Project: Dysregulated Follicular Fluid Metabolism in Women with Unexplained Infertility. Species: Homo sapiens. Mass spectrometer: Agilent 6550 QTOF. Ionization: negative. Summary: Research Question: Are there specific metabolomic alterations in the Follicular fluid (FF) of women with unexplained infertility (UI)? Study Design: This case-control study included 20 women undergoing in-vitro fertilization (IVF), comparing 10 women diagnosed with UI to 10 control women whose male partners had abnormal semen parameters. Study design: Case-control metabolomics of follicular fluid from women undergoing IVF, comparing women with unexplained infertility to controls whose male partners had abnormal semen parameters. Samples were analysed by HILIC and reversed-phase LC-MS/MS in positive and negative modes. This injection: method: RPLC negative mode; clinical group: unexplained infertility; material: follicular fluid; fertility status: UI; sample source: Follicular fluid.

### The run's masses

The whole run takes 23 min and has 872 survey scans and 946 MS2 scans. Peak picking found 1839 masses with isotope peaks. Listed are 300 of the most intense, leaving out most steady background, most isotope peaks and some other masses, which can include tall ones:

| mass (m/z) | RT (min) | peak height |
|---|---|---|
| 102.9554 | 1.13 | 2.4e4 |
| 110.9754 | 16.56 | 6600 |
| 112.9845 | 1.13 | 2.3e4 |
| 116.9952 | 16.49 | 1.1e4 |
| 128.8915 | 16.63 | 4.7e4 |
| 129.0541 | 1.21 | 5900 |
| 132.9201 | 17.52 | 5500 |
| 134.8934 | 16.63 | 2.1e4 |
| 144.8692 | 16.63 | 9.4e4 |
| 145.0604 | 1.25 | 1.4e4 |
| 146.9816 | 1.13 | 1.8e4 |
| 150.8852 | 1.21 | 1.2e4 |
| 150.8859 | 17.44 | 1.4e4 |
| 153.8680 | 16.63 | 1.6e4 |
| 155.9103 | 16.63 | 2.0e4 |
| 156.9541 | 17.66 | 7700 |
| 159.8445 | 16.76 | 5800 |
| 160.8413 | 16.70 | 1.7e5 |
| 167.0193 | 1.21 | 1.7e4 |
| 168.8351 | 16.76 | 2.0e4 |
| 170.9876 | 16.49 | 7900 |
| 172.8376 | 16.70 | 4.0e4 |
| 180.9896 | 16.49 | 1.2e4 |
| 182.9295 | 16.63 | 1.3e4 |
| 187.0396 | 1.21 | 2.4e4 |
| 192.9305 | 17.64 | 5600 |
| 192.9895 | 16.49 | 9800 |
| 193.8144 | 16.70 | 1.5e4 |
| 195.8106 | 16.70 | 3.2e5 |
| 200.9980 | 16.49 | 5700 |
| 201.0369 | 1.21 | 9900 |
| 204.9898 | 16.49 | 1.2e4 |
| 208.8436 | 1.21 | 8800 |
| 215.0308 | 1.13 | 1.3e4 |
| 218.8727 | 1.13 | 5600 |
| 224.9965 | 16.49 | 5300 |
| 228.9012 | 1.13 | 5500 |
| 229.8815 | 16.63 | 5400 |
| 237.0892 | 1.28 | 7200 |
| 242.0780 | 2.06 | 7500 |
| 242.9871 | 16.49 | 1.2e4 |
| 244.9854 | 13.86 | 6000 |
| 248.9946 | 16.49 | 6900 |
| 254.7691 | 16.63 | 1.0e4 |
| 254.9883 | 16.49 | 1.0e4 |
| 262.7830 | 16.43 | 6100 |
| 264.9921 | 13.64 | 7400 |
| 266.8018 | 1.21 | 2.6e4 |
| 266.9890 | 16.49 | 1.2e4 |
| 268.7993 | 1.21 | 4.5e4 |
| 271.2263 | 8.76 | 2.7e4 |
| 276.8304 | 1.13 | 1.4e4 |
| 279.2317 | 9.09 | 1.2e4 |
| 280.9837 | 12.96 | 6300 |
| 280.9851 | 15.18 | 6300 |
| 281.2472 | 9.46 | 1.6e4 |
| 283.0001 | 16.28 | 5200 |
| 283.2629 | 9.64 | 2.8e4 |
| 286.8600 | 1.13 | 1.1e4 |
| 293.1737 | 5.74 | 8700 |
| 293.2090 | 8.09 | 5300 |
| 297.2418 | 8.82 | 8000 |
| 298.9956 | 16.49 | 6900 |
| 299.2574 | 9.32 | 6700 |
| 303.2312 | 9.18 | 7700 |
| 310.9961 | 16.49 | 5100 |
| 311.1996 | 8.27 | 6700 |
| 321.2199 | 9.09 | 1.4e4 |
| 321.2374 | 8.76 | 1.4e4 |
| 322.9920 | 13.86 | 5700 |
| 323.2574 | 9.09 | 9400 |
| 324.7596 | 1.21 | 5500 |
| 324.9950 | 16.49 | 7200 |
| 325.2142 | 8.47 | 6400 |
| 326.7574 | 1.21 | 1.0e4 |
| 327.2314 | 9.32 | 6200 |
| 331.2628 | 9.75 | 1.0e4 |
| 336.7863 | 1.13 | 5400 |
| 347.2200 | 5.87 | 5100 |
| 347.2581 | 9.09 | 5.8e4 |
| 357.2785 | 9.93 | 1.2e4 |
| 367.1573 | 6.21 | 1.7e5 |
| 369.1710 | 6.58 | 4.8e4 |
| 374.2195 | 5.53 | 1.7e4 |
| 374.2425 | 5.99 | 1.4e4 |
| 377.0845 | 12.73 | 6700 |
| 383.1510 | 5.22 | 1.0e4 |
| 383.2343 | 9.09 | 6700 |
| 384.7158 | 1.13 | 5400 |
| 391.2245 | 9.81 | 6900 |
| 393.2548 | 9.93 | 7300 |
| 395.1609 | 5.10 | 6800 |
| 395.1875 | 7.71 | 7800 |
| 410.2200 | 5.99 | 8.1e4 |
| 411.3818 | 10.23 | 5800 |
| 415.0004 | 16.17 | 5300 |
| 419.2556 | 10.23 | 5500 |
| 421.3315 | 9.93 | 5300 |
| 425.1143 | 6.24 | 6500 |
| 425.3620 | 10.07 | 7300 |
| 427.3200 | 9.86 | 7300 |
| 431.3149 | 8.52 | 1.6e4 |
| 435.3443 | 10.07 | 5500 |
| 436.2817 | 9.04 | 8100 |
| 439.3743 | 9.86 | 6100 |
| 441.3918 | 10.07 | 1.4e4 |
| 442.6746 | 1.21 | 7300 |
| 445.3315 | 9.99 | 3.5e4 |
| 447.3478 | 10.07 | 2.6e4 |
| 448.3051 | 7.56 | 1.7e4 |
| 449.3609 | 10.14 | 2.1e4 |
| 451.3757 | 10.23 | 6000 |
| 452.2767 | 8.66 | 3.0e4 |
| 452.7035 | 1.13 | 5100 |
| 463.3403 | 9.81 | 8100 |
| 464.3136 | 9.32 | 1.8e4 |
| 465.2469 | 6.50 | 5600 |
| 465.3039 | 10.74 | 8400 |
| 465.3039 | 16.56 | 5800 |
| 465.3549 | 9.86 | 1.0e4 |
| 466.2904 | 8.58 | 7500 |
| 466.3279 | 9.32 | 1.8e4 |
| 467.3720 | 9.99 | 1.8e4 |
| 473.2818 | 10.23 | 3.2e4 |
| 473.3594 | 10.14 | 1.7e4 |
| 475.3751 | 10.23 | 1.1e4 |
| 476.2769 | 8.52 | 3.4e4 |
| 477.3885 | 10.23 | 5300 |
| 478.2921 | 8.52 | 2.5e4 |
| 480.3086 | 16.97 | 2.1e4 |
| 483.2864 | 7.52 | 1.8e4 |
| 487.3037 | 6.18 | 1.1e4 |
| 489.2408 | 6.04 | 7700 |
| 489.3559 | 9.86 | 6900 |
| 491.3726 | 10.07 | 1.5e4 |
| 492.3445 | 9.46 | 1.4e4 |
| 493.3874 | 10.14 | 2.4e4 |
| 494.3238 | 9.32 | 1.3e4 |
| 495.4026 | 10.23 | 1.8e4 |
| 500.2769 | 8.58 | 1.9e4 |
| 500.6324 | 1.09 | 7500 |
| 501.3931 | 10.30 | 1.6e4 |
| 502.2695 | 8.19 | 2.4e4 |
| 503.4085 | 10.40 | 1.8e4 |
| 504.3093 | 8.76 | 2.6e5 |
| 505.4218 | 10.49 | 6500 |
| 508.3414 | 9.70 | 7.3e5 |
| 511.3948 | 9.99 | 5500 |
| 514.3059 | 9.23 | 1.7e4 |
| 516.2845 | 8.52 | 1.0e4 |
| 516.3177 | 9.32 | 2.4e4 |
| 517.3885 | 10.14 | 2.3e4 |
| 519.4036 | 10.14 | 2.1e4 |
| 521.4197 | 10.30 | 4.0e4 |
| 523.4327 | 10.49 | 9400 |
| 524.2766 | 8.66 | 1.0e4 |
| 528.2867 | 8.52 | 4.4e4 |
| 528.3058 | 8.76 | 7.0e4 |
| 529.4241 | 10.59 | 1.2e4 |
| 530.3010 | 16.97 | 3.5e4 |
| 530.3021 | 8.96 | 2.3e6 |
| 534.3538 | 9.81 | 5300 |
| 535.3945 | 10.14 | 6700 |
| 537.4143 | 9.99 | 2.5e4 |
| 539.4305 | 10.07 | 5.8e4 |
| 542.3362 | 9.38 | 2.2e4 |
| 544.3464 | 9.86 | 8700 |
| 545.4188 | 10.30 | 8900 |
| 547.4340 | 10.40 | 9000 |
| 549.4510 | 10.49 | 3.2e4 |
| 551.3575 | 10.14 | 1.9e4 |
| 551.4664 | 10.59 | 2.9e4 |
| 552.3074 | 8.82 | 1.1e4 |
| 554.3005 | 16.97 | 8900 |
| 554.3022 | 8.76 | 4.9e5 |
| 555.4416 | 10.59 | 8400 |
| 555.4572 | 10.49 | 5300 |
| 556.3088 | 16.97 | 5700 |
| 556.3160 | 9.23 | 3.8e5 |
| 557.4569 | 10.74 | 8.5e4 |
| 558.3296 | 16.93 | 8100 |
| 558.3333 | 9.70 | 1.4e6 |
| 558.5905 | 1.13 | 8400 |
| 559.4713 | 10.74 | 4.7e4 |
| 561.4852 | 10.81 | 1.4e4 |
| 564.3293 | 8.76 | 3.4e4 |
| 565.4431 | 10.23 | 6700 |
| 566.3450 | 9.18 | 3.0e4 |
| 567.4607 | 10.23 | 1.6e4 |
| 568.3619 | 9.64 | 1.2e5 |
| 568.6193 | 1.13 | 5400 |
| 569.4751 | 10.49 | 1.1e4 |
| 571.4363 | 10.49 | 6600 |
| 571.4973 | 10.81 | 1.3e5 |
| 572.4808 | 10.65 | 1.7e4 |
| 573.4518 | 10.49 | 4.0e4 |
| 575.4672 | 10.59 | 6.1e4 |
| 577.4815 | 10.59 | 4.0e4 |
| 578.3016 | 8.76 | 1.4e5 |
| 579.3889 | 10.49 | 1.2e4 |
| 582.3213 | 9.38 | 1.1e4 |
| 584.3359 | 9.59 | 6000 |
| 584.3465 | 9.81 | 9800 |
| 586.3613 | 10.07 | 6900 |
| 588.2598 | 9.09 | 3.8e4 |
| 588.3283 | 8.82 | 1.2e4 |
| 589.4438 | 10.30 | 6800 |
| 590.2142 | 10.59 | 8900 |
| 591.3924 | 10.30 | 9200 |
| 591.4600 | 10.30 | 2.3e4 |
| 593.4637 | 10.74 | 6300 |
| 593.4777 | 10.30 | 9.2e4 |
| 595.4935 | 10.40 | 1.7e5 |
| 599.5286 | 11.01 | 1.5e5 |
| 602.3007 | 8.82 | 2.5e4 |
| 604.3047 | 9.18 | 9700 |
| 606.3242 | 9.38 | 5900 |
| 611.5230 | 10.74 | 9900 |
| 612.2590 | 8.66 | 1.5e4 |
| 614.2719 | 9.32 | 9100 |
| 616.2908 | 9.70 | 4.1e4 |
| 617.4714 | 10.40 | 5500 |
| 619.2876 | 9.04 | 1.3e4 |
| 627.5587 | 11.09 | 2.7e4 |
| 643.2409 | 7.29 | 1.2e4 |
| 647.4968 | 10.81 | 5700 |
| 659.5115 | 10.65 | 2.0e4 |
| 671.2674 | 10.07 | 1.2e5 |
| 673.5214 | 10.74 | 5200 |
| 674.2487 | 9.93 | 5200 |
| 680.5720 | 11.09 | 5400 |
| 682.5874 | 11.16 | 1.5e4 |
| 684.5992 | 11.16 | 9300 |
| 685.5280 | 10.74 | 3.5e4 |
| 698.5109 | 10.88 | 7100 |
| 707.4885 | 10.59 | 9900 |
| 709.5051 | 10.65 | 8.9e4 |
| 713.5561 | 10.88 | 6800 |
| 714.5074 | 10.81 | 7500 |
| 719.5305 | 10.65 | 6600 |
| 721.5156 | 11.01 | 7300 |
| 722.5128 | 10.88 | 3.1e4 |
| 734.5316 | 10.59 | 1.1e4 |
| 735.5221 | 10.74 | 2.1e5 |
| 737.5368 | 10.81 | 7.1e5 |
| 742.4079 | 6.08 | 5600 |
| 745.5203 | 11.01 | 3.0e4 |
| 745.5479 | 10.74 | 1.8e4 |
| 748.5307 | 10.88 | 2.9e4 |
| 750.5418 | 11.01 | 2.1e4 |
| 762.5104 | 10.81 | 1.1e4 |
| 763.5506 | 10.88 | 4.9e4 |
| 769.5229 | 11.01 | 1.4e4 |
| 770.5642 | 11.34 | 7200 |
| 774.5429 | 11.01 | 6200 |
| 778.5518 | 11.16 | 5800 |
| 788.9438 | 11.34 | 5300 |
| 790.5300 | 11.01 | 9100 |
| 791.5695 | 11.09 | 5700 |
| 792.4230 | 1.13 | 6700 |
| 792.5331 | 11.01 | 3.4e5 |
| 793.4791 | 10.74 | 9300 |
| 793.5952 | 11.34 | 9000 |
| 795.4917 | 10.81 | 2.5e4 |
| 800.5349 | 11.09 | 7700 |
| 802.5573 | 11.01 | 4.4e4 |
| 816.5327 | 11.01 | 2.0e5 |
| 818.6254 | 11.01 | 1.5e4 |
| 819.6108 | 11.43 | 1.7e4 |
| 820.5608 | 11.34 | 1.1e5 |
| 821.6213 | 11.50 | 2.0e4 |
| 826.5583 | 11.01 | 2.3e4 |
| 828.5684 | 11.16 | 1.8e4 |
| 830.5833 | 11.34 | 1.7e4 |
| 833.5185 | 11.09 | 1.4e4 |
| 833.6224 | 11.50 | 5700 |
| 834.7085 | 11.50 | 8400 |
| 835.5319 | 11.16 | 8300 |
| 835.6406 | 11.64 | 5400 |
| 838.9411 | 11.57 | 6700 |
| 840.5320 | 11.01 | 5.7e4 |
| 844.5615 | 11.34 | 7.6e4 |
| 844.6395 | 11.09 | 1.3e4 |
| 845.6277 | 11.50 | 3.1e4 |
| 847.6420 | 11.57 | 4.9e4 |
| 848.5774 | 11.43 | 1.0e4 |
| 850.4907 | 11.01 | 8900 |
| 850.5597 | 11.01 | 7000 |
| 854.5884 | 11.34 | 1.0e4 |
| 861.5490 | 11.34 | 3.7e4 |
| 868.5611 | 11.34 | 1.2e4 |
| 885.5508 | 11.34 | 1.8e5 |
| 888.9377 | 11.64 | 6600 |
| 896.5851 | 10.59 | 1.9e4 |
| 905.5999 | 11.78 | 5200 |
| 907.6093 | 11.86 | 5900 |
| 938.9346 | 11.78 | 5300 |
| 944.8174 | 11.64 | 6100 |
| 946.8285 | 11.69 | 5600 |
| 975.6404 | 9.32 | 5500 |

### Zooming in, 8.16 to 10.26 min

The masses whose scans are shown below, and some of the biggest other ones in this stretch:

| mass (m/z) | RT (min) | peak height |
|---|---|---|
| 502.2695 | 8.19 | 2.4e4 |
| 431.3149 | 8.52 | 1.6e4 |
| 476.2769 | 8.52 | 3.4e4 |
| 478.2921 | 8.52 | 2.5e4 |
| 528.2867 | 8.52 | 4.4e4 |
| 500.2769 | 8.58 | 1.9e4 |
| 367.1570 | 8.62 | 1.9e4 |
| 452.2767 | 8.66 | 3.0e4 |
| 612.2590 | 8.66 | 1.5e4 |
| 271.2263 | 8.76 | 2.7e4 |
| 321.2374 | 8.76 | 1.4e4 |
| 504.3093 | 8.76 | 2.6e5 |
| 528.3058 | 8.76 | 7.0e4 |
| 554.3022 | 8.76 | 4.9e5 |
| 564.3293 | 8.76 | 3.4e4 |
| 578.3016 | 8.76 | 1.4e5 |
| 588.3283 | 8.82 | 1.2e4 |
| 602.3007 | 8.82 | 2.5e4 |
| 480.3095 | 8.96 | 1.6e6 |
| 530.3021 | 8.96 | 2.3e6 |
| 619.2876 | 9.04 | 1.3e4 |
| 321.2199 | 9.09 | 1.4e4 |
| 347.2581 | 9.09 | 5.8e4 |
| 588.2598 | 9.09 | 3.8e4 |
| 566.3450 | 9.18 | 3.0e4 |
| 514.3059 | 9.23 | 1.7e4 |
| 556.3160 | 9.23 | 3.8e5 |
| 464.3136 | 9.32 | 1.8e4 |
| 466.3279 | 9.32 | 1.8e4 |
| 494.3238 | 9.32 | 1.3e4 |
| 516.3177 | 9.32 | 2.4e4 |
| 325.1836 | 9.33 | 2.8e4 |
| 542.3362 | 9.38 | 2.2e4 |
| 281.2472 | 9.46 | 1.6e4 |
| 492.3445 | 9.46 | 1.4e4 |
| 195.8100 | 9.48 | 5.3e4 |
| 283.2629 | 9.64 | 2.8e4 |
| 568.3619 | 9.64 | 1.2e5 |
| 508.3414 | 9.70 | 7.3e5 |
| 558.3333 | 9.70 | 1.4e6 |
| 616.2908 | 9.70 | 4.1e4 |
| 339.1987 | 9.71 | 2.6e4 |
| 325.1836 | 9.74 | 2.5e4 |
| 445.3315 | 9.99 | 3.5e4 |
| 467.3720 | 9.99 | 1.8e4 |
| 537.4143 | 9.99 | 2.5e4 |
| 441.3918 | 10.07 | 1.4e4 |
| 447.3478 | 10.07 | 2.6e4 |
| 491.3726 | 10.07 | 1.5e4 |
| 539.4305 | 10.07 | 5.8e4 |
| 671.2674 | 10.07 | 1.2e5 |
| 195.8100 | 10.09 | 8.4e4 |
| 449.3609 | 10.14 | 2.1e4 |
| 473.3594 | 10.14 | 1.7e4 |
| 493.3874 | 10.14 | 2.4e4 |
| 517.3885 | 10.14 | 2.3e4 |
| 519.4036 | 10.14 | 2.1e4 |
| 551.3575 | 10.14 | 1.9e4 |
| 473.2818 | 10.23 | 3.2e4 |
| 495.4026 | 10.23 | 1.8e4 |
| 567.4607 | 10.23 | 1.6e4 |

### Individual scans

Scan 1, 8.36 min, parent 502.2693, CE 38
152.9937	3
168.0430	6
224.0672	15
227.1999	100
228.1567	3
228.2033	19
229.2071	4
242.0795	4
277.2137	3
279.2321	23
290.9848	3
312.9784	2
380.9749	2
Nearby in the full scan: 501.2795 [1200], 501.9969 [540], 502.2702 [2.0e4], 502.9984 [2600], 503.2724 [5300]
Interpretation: Likely the lipid LPC 14:0 (C22H46NO7P, [M+Cl]-). Confidence 0.76.
Fragment ions: m/z 227.1999 C14H27O2-

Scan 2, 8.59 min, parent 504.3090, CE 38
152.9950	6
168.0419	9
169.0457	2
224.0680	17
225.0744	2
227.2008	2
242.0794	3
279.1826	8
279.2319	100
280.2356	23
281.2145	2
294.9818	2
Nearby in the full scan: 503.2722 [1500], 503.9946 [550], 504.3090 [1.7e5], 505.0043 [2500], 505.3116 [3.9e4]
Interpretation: Likely formula C25H48NO7P ([M-H]-, ion C25H47NO7P-). Confidence 0.95. Likely class: Glycerophospholipids.
Possible structures for C25H48NO7P [M-H]- (probability): 0.13 CCCCCC=CCC=CCCCCCCCC(=O)OCC(O)COP(=O)(O)OCCN(C)C (in silico); 0.13 CCCCCC=CCC=CCCCCCCCC(=O)OC(CO)COP(=O)(O)OCCN(C)C; 0.74 something else
Fragment ions: m/z 279.2319 C18H31O2-; m/z 224.0680 C7H15NO5P-; m/z 168.0419 C4H11NO4P-; m/z 152.9950 C3H6O5P-

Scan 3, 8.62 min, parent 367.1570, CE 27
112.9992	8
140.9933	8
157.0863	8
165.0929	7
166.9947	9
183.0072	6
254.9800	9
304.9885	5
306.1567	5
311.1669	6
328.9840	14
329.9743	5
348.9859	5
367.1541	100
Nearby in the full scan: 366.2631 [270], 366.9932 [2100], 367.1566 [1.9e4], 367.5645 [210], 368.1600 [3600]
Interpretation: No formula scored well. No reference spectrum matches.

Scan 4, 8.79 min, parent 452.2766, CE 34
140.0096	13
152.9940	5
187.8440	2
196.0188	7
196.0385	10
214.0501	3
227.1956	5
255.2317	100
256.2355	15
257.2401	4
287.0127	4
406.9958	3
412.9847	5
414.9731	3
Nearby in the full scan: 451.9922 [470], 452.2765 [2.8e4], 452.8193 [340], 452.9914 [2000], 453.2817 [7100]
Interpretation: Fragments are those of a lysophosphatidylethanolamine. Mass fits LPE 16:0, C21H44NO7P, as [M-H]-.
Fragment ions: m/z 255.2317 C16H31O2-; m/z 152.9940 C3H6O5P-; m/z 140.0096 C6H4O4-•

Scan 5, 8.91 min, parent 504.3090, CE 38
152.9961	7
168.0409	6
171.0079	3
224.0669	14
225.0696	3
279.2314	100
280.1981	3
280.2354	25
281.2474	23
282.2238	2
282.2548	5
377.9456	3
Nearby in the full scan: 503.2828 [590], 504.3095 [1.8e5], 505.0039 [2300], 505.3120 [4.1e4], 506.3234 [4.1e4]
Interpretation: Likely formula C25H48NO7P ([M-H]-, ion C25H47NO7P-). Confidence 0.92. Likely class: Glycerophospholipids.
Possible structures for C25H48NO7P [M-H]- (probability): 0.13 CCCCCC=CCC=CCCCCCCCC(=O)OCC(O)COP(=O)(O)OCCN(C)C (in silico); 0.13 CCCCCC=CCC=CCCCCCCCC(=O)OC(CO)COP(=O)(O)OCCN(C)C; 0.74 something else
Fragment ions: m/z 281.2474 C18H33O2-; m/z 279.2314 C18H31O2-; m/z 224.0669 C7H15NO5P-; m/z 168.0409 C4H11NO4P-

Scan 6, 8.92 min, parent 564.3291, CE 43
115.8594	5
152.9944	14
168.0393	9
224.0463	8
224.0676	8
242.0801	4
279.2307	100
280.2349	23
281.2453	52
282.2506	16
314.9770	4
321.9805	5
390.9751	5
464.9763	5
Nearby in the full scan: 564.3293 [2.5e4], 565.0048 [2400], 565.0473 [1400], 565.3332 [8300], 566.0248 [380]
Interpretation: Likely formula C25H48NO7P ([M+CH3COO]-, ion C27H51NO9P-). Confidence 0.90. Likely class: Glycerophospholipids. This ion alone may not settle the call.
Fragment ions: m/z 281.2453 C18H33O2-; m/z 279.2307 C18H31O2-; m/z 242.0801 C14H12NO3-; m/z 224.0676 C7H15NO5P-; m/z 224.0463 C10H11NO3P-; m/z 152.9944 C3H6O5P-

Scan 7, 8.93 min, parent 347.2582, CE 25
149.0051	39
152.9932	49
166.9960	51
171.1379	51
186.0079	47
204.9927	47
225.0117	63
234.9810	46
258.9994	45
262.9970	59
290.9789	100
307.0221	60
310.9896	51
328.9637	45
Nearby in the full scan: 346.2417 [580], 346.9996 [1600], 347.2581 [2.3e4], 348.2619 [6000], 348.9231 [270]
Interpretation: Best ion formula, uncertain: C22H35O3-. This scan alone may not settle the call. Much of the strong signal is not assigned to this ion.

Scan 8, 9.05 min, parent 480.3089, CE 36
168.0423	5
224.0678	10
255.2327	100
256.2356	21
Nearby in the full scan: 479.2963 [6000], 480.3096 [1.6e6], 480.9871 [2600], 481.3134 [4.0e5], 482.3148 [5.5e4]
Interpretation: Best ion formula, uncertain: C23H47NO7P-. This scan alone may not settle the call.

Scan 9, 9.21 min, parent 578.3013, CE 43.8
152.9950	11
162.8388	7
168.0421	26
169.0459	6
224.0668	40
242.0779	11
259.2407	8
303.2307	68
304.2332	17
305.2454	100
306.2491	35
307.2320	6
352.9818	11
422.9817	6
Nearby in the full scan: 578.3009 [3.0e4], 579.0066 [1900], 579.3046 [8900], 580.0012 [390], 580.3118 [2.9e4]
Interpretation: Best ion formula, uncertain: C25H48F3NO8P-. This ion alone may not settle the call. Confidence 0.50.
Fragment ions: m/z 168.0421 C4H11NO4P-

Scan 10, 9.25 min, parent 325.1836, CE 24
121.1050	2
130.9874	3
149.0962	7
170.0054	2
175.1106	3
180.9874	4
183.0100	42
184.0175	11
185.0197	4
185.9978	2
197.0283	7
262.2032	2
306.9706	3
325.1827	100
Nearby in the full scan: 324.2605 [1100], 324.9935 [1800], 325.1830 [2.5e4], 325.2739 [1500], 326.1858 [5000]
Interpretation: Likely formula C18H30O3S ([M-H]-, ion C18H29O3S-). Confidence 0.76. Likely class: Benzene and substituted derivatives.
Possible structures for C18H30O3S [M-H]- (probability): 0.26 Dodecylbenzenesulfonic acid, CCCCCCCCCCCCc1ccc(S(=O)(=O)O)cc1; 0.04 4-dodecan-3-ylbenzenesulfonic acid, CCCCCCCCCC(CC)c1ccc(S(=O)(=O)O)cc1; 0.70 something else
Fragment ions: m/z 325.1827 C18H29O3S- (precursor); m/z 184.0175 C8H8O3S-•; m/z 183.0100 C8H7O3S-; m/z 175.1106 C12H15O-; m/z 149.0962 C10H13O-

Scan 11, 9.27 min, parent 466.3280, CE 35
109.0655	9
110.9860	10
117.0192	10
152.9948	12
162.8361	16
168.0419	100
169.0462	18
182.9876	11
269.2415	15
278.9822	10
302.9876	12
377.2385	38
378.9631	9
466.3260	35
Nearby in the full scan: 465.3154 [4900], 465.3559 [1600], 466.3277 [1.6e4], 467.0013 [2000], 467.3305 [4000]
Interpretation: Best ion formula, uncertain: C23H49NO6P-.

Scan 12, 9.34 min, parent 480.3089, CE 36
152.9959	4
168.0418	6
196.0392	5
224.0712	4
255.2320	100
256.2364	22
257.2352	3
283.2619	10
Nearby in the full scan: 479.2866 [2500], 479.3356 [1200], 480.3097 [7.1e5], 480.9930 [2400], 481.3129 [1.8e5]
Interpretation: Likely formula C23H48NO7P ([M-H]-, ion C23H47NO7P-). Confidence 0.97. Likely class: Glycerophospholipids.
Fragment ions: m/z 283.2619 C18H35O2-; m/z 255.2320 C16H31O2-; m/z 168.0418 C4H11NO4P-

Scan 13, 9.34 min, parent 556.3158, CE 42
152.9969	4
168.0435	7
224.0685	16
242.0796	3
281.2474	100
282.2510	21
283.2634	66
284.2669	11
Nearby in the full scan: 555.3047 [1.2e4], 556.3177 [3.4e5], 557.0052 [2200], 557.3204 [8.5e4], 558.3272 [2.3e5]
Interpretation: Tentatively the lipid LPC 18:1 (C26H52NO7P, [M+Cl]-). Confidence 0.66.
Fragment ions: m/z 283.2634 C18H35O2-; m/z 281.2474 C18H33O2-; m/z 168.0435 C11H6NO-

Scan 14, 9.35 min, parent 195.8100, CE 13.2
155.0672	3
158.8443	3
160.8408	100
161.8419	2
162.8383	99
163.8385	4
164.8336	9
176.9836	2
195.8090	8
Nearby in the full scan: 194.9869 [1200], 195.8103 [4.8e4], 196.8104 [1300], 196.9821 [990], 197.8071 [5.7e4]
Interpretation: Likely inorganic or metal-containing ion. Confidence 0.80.

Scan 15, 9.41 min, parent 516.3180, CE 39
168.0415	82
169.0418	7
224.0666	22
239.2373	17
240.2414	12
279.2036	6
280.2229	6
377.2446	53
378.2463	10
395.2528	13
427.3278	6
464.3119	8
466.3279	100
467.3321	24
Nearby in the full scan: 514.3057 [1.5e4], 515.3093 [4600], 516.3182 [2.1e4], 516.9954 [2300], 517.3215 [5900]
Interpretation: Best ion formula, uncertain: C24H52ClNO6P-.

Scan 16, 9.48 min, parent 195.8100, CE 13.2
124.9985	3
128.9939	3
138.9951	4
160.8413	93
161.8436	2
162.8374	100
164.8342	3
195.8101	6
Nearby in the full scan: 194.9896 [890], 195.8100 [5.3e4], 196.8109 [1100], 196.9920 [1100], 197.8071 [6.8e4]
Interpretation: Likely inorganic or metal-containing ion. Confidence 0.80.

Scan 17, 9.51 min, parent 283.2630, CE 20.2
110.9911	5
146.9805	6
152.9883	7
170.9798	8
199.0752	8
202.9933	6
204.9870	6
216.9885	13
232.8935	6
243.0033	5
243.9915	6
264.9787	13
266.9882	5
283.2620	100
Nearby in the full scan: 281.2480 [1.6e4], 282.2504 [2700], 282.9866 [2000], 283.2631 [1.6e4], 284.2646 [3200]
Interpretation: Best ion formula, uncertain: C18H35O2-. This scan alone may not settle the call.

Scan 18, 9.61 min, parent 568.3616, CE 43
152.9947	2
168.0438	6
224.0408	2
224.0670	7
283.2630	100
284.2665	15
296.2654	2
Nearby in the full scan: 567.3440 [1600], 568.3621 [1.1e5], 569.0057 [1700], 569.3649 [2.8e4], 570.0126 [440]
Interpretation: Lipid LPC 18:0 (C26H54NO7P, [M+HCOO]-); chains and positions are not fixed. Confidence 0.93.
Fragment ions: m/z 283.2630 C18H35O2-; m/z 224.0670 C7H15NO5P-; m/z 168.0438 C11H6NO-

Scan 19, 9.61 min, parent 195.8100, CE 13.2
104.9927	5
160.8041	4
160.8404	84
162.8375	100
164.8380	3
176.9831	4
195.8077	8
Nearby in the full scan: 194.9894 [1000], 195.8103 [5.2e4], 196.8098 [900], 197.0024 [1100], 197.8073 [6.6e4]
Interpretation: Likely inorganic or metal-containing ion. Confidence 0.80.

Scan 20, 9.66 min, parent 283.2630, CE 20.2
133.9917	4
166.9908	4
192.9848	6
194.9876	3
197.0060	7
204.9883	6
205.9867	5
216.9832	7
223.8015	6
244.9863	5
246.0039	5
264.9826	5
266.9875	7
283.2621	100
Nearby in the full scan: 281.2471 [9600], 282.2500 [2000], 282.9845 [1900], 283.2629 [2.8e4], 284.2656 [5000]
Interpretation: Comes out with scan 18, whose fragments include this mass, so it may be a piece broken off in the ion source. Going by this scan only: Best ion formula, uncertain: C18H35O2-. This scan alone may not settle the call.

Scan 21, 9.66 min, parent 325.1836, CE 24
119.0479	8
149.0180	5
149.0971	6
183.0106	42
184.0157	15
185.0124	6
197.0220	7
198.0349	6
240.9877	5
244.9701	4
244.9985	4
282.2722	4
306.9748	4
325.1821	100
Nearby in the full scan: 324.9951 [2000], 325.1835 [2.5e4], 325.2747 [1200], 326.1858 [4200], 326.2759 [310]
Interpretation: The ion is C18H29O3S-. This scan alone may not settle the call.

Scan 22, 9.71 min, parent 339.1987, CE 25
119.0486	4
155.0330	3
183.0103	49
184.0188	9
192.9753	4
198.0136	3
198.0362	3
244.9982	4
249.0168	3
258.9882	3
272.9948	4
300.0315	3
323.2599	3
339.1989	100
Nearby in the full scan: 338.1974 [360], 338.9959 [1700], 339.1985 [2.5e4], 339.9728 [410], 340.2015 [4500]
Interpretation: Likely formula C19H32O3S ([M-H]-, ion C19H31O3S-). Confidence 0.81.
Possible structures for C19H32O3S [M-H]- (probability): 0.19 4-tridecylbenzenesulfonic acid, CCCCCCCCCCCCCc1ccc(S(=O)(=O)O)cc1; 0.81 something else
Fragment ions: m/z 339.1989 C19H31O3S- (precursor); m/z 184.0188 C8H8O3S-•; m/z 183.0103 C8H7O3S-; m/z 119.0486 C8H7O-

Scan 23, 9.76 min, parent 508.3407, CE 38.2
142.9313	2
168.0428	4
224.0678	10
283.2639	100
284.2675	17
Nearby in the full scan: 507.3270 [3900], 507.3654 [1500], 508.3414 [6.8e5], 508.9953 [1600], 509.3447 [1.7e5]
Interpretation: Best ion formula, uncertain: C25H51NO7P-. This ion alone may not settle the call.

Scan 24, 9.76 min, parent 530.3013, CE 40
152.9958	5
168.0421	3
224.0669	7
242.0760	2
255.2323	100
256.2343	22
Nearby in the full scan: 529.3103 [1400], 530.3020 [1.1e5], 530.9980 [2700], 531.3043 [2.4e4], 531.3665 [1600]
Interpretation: Tentative formulas, best first: C29H44N3O4S-, score 0.10. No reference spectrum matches.

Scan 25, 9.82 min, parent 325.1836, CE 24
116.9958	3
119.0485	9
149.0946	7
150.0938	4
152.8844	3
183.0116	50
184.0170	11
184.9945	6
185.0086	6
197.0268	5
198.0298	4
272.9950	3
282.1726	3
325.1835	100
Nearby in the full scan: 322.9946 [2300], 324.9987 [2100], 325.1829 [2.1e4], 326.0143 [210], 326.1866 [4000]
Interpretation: Likely formula C18H30O3S ([M-H]-, ion C18H29O3S-). Confidence 0.86. Likely class: Benzene and substituted derivatives.
Fragment ions: m/z 325.1835 C18H29O3S- (precursor); m/z 197.0268 C9H9O3S-; m/z 183.0116 C8H7O3S-; m/z 119.0485 C8H7O-

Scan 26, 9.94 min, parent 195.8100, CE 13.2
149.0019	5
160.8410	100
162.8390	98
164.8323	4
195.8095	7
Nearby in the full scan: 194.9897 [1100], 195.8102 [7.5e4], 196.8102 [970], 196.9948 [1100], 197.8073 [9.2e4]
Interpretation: Likely inorganic or metal-containing ion. Confidence 0.80.

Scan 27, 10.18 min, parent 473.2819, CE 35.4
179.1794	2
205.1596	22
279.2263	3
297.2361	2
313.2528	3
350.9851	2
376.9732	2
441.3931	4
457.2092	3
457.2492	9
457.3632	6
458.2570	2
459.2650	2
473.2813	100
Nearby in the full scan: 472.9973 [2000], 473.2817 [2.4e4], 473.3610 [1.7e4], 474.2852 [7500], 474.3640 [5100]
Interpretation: Best ion formula, uncertain: C28H42O4P-. This scan alone may not settle the call.

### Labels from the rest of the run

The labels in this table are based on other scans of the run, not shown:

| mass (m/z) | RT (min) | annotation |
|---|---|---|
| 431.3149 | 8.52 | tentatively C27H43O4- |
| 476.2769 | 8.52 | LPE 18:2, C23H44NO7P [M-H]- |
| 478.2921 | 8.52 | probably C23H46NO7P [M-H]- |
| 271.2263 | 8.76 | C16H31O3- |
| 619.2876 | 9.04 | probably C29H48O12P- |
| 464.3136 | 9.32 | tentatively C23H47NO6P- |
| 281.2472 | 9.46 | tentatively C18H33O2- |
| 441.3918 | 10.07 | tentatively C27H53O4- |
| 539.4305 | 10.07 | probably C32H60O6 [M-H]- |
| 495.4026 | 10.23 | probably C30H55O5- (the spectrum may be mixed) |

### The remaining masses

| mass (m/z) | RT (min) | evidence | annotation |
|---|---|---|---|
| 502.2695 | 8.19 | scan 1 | likely LPC 14:0, C22H46NO7P [M+Cl]- |
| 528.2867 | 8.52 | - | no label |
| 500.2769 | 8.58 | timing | probably [M+Na-2H]- of the molecule that gives 478.2921 (C23H46NO7P) |
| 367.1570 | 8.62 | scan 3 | no label |
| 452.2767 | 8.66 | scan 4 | LPE 16:0, C21H44NO7P [M-H]- |
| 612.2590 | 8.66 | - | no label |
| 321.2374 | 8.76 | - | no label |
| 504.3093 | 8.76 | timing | probably [M-H]- of the molecule that gives 564.3293 (C25H48NO7P) |
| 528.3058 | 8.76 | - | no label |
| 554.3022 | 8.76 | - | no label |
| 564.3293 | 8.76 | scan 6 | probably C25H48NO7P [M+CH3COO]- |
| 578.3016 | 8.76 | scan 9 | tentatively C25H48F3NO8P- |
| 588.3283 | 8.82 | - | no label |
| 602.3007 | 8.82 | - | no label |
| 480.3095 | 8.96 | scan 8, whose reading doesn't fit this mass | no label |
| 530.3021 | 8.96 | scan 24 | no label |
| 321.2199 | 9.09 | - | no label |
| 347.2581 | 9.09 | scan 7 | tentatively C22H35O3- (the spectrum may be mixed) |
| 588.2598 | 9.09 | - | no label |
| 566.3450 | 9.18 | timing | probably [M+HCOO]- of the molecule that gives 556.3160 (tentatively LPC 18:1) |
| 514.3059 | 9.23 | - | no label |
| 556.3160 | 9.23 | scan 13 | tentatively LPC 18:1, C26H52NO7P [M+Cl]- |
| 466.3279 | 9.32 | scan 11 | tentatively C23H49NO6P- |
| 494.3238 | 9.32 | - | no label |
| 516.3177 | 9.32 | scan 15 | tentatively C24H52ClNO6P- |
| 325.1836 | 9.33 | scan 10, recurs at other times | probably C18H30O3S [M-H]- (perhaps background, or a peak's tail) |
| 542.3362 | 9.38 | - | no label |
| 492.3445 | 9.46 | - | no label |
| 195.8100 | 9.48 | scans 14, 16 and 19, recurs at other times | probably an inorganic or metal-containing ion (perhaps background, or a peak's tail) |
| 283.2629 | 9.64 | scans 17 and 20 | tentatively C18H35O2- |
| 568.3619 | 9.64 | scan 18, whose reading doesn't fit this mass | no label |
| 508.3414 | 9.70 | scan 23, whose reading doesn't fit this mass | no label |
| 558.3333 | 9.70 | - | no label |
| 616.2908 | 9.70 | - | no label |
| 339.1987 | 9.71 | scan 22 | probably C19H32O3S [M-H]- |
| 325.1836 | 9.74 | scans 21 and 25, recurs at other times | probably C18H30O3S [M-H]- (perhaps background, or a peak's tail) |
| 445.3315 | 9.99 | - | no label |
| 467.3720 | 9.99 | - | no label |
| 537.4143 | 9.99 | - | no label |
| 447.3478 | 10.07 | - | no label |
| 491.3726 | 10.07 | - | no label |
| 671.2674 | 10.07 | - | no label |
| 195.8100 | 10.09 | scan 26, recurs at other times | probably an inorganic or metal-containing ion (perhaps background, or a peak's tail) |
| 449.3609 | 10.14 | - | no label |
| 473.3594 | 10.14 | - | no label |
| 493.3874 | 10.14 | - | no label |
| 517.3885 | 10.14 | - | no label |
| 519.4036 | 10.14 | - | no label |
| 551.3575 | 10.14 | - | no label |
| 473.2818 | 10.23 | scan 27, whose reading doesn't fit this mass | no label |
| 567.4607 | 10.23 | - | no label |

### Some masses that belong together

- At 8.52 min, 2 masses probably come from one molecule, C23H46NO7P: 478.2921 [M-H]- and 500.2769 [M+Na-2H]-.
- At 8.76 min, 2 masses probably come from one molecule, C25H48NO7P: 564.3293 [M+CH3COO]- and 504.3093 [M-H]-.
- At 9.23 min, 2 masses probably come from one molecule, tentatively LPC 18:1 (C26H52NO7P): 556.3160 [M+Cl]- and 566.3450 [M+HCOO]-.